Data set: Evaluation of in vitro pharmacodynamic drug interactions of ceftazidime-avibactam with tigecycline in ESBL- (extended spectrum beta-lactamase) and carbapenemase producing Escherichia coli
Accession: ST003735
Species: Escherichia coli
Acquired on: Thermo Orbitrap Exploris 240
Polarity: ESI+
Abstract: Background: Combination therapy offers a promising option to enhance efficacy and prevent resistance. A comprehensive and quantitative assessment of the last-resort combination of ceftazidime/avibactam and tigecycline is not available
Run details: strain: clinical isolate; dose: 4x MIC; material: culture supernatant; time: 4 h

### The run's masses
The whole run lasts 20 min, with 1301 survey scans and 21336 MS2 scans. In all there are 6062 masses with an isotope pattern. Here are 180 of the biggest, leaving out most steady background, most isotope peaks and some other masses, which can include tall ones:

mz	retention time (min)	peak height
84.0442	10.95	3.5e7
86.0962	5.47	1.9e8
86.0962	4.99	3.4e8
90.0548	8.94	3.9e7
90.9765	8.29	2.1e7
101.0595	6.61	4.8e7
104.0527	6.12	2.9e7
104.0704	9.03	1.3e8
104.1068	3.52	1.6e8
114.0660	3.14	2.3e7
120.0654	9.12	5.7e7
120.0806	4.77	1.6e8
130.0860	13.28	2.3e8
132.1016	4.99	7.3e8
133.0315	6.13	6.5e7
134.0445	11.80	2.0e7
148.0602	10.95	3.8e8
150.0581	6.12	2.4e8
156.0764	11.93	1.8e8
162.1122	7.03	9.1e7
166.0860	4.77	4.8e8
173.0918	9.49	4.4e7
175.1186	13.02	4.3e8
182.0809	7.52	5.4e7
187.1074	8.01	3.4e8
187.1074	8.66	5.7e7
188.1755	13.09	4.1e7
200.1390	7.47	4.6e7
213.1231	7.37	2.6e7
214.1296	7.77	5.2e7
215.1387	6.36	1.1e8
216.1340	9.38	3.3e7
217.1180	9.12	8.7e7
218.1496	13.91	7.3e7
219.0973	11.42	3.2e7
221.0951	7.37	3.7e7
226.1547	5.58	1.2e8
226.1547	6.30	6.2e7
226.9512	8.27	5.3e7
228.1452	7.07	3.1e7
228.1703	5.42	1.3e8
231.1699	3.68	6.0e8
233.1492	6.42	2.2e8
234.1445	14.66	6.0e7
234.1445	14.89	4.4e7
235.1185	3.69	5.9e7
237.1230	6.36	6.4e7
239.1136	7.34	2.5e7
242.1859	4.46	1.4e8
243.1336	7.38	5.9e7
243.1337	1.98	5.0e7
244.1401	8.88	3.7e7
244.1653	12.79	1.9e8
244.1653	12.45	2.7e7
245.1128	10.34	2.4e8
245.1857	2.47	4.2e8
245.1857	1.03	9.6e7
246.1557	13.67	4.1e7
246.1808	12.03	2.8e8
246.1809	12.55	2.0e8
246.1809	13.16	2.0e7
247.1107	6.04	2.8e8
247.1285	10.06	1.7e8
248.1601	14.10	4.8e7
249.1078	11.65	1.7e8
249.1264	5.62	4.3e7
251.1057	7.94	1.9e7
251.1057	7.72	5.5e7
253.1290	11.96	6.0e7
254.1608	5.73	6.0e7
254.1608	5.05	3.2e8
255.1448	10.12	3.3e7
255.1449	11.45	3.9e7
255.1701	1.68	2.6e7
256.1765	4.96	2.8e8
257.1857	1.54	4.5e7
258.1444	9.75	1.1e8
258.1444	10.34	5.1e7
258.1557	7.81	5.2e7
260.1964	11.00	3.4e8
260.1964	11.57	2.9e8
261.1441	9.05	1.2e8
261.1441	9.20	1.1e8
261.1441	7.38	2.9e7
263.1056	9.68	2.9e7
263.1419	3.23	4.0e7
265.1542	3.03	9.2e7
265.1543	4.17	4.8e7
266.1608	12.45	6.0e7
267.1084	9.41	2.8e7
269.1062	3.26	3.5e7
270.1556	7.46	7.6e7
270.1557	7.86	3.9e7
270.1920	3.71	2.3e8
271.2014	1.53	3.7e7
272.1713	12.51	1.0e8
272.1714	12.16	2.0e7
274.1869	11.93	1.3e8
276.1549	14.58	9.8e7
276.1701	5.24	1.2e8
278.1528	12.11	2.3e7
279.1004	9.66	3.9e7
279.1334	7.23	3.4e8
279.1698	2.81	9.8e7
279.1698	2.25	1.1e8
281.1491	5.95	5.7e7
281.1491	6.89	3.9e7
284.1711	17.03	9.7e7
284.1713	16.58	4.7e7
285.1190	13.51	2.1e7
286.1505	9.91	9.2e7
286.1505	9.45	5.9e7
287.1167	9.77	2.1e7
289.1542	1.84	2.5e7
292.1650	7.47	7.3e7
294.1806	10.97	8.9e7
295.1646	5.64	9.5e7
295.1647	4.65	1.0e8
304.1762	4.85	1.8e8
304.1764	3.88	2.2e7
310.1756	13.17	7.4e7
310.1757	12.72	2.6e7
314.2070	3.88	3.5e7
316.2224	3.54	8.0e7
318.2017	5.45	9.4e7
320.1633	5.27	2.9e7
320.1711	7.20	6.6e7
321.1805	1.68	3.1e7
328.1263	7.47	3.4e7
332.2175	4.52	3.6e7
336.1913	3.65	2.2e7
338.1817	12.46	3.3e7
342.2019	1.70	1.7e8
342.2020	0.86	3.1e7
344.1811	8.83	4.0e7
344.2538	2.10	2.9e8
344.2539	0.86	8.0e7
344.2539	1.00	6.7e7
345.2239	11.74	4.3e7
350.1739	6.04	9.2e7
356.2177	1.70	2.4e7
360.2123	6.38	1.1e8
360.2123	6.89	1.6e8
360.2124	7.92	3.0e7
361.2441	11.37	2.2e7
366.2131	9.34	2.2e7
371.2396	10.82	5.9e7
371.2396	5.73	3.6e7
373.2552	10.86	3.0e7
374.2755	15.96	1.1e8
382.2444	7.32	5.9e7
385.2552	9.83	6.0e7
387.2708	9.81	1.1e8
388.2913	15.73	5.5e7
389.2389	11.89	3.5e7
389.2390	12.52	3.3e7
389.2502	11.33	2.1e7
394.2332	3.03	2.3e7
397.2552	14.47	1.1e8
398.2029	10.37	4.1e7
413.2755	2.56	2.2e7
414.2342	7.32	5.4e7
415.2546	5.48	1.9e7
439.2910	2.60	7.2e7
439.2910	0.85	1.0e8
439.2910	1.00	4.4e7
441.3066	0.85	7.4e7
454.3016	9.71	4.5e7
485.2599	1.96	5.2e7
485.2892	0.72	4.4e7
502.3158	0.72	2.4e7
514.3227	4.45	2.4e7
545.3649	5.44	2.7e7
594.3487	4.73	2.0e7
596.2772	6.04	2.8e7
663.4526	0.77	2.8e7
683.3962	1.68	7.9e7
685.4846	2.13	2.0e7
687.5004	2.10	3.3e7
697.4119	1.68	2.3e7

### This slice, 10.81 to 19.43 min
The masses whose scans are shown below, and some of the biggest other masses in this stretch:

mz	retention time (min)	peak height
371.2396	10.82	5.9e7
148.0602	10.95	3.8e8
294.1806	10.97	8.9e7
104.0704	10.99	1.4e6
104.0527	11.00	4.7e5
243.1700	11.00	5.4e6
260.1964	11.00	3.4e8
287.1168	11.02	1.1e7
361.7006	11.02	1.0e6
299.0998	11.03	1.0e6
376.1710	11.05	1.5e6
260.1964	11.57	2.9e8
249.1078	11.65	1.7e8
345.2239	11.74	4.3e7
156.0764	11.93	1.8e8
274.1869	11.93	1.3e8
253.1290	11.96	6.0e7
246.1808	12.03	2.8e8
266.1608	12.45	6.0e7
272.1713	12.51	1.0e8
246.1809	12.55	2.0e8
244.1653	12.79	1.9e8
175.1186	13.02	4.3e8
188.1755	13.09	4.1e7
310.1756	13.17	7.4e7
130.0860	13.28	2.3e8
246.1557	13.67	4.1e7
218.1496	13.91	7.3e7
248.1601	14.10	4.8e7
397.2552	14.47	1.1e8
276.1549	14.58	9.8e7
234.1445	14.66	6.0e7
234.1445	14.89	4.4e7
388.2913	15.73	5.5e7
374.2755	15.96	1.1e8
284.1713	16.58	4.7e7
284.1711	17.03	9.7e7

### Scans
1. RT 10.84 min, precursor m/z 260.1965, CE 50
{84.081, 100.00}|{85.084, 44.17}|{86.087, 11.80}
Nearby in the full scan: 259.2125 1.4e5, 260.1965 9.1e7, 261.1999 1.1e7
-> Tentatively H-Lys-Leu-OH, CC(C)CC(NC(=O)C(N)CCCCN)C(=O)O or a related isomer (C12H25N3O3, [M+H]+). Class: Carboxylic acids and derivatives.
Annotated peaks: 84.081 = C5H10N+ (C7H16N2O3 lost)

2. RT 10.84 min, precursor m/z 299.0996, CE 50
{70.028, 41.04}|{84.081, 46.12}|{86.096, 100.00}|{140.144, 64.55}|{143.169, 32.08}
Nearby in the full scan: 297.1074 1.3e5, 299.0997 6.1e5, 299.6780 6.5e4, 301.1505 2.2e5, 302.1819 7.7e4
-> Likely formula C9H19N2O7P ([M+H]+, ion C9H20N2O7P+). This scan alone may not settle the call.
Annotated peaks: 70.028 = C3H4NO+; 84.081 = C5H10N+; 86.096 = C5H12N+; 140.144 = C9H18N+ (H2NO7P lost)
Ranked candidates for C9H19N2O7P [M+H]+: CC(C)CC(NC(=O)C(N)COP(=O)(O)O)C(=O)O (in silico) 0.08; CC(C)CC(N)C(=O)NC(COP(=O)(O)O)C(=O)O (in silico) 0.03; something else 0.89

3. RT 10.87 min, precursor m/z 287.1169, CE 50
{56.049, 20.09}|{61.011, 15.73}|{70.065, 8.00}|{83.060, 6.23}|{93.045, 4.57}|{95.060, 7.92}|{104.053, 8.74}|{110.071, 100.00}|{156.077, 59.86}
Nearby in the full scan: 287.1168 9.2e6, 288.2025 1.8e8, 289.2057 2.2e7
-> [M+H]+ of C11H18N4O3S; probably methionylhistidine, CSCCC(N)C(=O)NC(Cc1cnc[nH]1)C(=O)O or a near isomer. Class: Carboxylic acids and derivatives.
Annotated peaks: 56.049 = C3H6N+; 61.011 = C2H5S+; 70.065 = C4H8N+; 83.060 = C4H7N2+; 93.045 = C5H5N2+ (C6H14N2O3S lost); 95.060 = C5H7N2+ (C6H12N2O3S lost); 104.053 = C4H10NS+ (C7H9N3O3 lost); 110.071 = C5H8N3+ (C6H11NO3S lost); 156.077 = C6H10N3O2+ (C5H9NOS lost)

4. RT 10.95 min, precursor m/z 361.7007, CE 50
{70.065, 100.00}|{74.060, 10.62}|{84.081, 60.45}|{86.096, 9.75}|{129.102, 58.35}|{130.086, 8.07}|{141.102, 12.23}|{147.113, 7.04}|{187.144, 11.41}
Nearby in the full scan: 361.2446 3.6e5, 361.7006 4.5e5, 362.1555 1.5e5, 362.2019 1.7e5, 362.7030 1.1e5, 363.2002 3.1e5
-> Low-mass fragments fit 141.102 C7H13N2O+, 130.086 C6H12NO2+, 129.102 C6H13N2O+, 86.096 C5H12N+, 84.081 C5H10N+, 74.060 C3H8NO+, 70.065 C4H8N+. No formula scored well. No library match. The spectrum may be mixed.

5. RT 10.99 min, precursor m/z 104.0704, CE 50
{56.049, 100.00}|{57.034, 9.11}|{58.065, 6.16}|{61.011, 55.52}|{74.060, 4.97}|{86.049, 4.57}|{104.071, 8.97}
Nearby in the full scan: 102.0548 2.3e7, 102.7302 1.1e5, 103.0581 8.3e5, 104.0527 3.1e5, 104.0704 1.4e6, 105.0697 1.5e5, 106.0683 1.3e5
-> Likely formula C4H9NO2 ([M+H]+, ion C4H10NO2+).
Annotated peaks: 56.049 = C3H6N+ (CH4O2 lost); 57.034 = C3H5O+ (CH5NO lost); 58.065 = C3H8N+ (CH2O2 lost); 74.060 = C3H8NO+ (CH2O lost); 104.071 = precursor
Ranked candidates for C4H9NO2 [M+H]+: (3-aminooxetan-3-yl)methanol, NC1(CO)COC1 0.11; something else 0.89

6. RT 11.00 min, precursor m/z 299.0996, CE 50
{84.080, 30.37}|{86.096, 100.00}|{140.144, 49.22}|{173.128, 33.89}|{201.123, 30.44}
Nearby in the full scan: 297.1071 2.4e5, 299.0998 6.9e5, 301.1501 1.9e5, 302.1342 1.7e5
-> Likely formula C9H19N2O7P ([M+H]+, ion C9H20N2O7P+). This scan alone may not settle the call.
Annotated peaks: 84.080 = C5H10N+; 86.096 = C5H12N+; 140.144 = C9H18N+ (H2NO7P lost); 173.128 = C8H17N2O2+ (CH3O5P lost); 201.123 = C9H17N2O3+ (H3PO4 lost)
Ranked candidates for C9H19N2O7P [M+H]+: CC(C)CC(NC(=O)C(N)COP(=O)(O)O)C(=O)O (in silico) 0.08; CC(C)CC(N)C(=O)NC(COP(=O)(O)O)C(=O)O (in silico) 0.03; something else 0.89

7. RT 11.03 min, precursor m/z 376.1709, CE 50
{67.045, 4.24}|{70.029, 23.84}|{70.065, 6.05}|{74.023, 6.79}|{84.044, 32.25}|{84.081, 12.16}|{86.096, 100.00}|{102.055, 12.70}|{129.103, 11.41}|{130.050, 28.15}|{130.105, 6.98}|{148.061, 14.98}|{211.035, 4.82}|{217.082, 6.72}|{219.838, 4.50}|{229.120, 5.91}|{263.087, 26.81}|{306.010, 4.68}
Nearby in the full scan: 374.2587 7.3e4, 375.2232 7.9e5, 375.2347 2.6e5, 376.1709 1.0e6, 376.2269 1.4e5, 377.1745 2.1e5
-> Likely formula C15H25N3O8 ([M+H]+, ion C15H26N3O8+).
Annotated peaks: 70.029 = C3H4NO+; 70.065 = C4H8N+; 74.023 = C2H4NO2+; 84.044 = C4H6NO+; 84.081 = C5H10N+; 86.096 = C5H12N+; 102.055 = C4H8NO2+; 129.103 = C6H13N2O+; 130.050 = C5H8NO3+; 148.061 = C5H10NO4+; 217.082 = C8H13N2O5+ (C7H13NO3 lost); 263.087 = C9H15N2O7+ (C6H11NO lost)
Ranked candidates for C15H25N3O8 [M+H]+: Leu-Asp-Glu, CC(C)CC(N)C(=O)NC(CC(=O)O)C(=O)NC(CCC(=O)O)C(=O)O 0.13; Ile-Asp-Glu, CCC(C)C(N)C(=O)NC(CC(=O)O)C(=O)NC(CCC(=O)O)C(=O)O 0.08; something else 0.79

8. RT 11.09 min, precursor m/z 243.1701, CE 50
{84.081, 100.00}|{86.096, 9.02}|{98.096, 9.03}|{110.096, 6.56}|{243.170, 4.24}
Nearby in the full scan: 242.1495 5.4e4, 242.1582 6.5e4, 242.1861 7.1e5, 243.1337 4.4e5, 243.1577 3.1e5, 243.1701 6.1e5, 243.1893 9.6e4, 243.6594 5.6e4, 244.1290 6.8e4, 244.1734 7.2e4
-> This mass peaks at the same time as that of scan 1, and together they fit one molecule, C12H25N3O3, as [M+H]+ there and [M+H-NH3]+ here. The ion is then C12H23N2O3+.
Annotated peaks: 84.081 = C5H10N+ (C7H13NO3 lost); 86.096 = C5H12N+ (C7H11NO3 lost); 98.096 = C6H12N+ (C6H11NO3 lost); 110.096 = C7H12N+ (C5H11NO3 lost); 243.170 = precursor

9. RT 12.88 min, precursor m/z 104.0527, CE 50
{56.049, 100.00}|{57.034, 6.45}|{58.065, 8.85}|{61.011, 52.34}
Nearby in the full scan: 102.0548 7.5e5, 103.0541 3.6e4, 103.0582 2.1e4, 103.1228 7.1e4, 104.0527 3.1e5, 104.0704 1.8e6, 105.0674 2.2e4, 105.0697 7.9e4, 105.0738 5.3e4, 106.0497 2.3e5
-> Ion formula C4H10NS+; adduct and structure open. Possibly formed in the source.
Annotated peaks: 56.049 = C3H6N+ (CH4S lost); 58.065 = C3H8N+ (CH2S lost); 61.011 = C2H5S+ (C2H5N lost)

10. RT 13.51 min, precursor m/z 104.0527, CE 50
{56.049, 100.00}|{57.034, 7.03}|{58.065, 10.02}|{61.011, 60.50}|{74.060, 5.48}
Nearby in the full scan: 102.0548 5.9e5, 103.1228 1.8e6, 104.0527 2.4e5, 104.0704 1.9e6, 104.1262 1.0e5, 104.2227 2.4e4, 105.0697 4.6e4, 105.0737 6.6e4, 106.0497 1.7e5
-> Ion formula C4H10NS+; adduct and structure open. Possibly formed in the source.
Annotated peaks: 56.049 = C3H6N+ (CH4S lost); 58.065 = C3H8N+ (CH2S lost); 61.011 = C2H5S+ (C2H5N lost)

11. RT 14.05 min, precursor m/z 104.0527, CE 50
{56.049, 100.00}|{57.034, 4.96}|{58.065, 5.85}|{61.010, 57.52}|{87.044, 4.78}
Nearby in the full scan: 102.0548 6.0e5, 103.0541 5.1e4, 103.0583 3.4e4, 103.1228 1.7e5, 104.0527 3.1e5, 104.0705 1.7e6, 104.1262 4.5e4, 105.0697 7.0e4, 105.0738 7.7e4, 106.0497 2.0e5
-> Ion formula C4H10NS+; adduct and structure open. Possibly formed in the source.
Annotated peaks: 56.049 = C3H6N+ (CH4S lost); 58.065 = C3H8N+ (CH2S lost); 61.010 = C2H5S+ (C2H5N lost)

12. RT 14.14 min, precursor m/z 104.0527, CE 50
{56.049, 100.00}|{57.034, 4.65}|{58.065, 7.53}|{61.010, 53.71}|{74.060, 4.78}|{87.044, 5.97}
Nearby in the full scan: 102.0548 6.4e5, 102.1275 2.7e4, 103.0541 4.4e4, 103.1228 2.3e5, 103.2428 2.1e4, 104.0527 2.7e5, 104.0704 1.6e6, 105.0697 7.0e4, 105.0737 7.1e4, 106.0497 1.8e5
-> Ion formula C4H10NS+; adduct and structure open. Possibly formed in the source.
Annotated peaks: 56.049 = C3H6N+ (CH4S lost); 58.065 = C3H8N+ (CH2S lost); 61.010 = C2H5S+ (C2H5N lost)

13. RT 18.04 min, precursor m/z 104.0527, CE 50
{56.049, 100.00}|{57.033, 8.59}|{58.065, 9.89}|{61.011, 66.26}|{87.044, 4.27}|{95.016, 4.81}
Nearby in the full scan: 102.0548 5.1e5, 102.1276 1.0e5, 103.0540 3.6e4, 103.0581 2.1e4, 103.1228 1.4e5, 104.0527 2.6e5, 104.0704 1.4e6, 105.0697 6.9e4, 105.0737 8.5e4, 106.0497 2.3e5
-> Ion formula C4H10NS+; adduct and structure open. Possibly formed in the source.
Annotated peaks: 56.049 = C3H6N+ (CH4S lost); 58.065 = C3H8N+ (CH2S lost); 61.011 = C2H5S+ (C2H5N lost)

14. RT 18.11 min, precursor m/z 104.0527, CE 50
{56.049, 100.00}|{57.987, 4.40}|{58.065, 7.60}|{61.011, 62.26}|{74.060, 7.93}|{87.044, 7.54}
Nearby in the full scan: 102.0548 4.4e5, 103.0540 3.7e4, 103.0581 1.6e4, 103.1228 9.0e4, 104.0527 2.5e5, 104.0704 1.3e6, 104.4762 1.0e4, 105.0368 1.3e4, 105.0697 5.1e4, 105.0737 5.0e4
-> Ion formula C4H10NS+; adduct and structure open. Possibly formed in the source.
Annotated peaks: 56.049 = C3H6N+ (CH4S lost); 58.065 = C3H8N+ (CH2S lost); 61.011 = C2H5S+ (C2H5N lost)

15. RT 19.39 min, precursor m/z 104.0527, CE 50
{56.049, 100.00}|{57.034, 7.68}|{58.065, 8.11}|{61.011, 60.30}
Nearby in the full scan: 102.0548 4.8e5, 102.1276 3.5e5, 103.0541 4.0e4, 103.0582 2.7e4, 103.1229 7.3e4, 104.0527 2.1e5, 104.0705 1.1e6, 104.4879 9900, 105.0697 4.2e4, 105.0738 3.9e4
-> Ion formula C4H10NS+; adduct and structure open. Possibly formed in the source.
Annotated peaks: 56.049 = C3H6N+ (CH4S lost); 58.065 = C3H8N+ (CH2S lost); 61.011 = C2H5S+ (C2H5N lost)

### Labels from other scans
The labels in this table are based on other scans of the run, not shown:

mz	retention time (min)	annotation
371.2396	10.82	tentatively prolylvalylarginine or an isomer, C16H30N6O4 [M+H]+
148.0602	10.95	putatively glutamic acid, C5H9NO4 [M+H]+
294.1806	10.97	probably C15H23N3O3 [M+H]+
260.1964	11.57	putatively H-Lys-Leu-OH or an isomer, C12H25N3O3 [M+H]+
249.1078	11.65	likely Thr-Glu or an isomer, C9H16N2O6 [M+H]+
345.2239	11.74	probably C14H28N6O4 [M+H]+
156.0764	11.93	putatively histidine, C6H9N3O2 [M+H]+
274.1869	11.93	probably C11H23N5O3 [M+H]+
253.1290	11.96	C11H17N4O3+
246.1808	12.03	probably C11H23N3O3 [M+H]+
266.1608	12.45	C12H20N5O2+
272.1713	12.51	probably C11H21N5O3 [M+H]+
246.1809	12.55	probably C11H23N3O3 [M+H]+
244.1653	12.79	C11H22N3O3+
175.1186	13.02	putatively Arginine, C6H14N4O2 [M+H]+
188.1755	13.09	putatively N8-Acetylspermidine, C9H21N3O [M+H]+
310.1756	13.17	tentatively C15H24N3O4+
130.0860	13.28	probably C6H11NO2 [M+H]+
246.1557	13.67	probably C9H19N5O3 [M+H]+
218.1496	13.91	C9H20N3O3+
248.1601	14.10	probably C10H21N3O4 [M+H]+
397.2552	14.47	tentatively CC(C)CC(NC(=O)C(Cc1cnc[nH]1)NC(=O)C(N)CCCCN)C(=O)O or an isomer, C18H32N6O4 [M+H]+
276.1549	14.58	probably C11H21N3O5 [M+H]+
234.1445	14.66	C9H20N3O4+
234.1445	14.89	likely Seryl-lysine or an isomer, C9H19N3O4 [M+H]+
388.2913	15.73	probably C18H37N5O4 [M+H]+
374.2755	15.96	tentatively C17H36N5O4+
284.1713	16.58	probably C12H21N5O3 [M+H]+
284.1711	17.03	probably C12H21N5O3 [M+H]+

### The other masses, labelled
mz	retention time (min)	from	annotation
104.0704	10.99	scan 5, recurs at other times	probably C4H9NO2 [M+H]+ (perhaps background, or a peak's tail)
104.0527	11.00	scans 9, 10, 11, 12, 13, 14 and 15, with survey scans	probably an isotope peak of 102.0548, and not the ion that its scan alone suggests
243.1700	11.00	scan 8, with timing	probably [M+H-NH3]+ of the molecule that gives 260.1964 (tentatively H-Lys-Leu-OH or an isomer)
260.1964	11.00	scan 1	tentatively H-Lys-Leu-OH or an isomer, C12H25N3O3 [M+H]+
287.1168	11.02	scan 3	likely methionylhistidine or an isomer, C11H18N4O3S [M+H]+
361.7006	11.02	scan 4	not assigned
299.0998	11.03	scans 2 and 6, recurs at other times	probably C9H19N2O7P [M+H]+ (perhaps background, or a peak's tail)
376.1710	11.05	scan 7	probably C15H25N3O8 [M+H]+

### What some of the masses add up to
- At 11.00 min, 2 masses probably come from one molecule, tentatively H-Lys-Leu-OH or an isomer (C12H25N3O3): 260.1964 [M+H]+ and 243.1700 [M+H-NH3]+.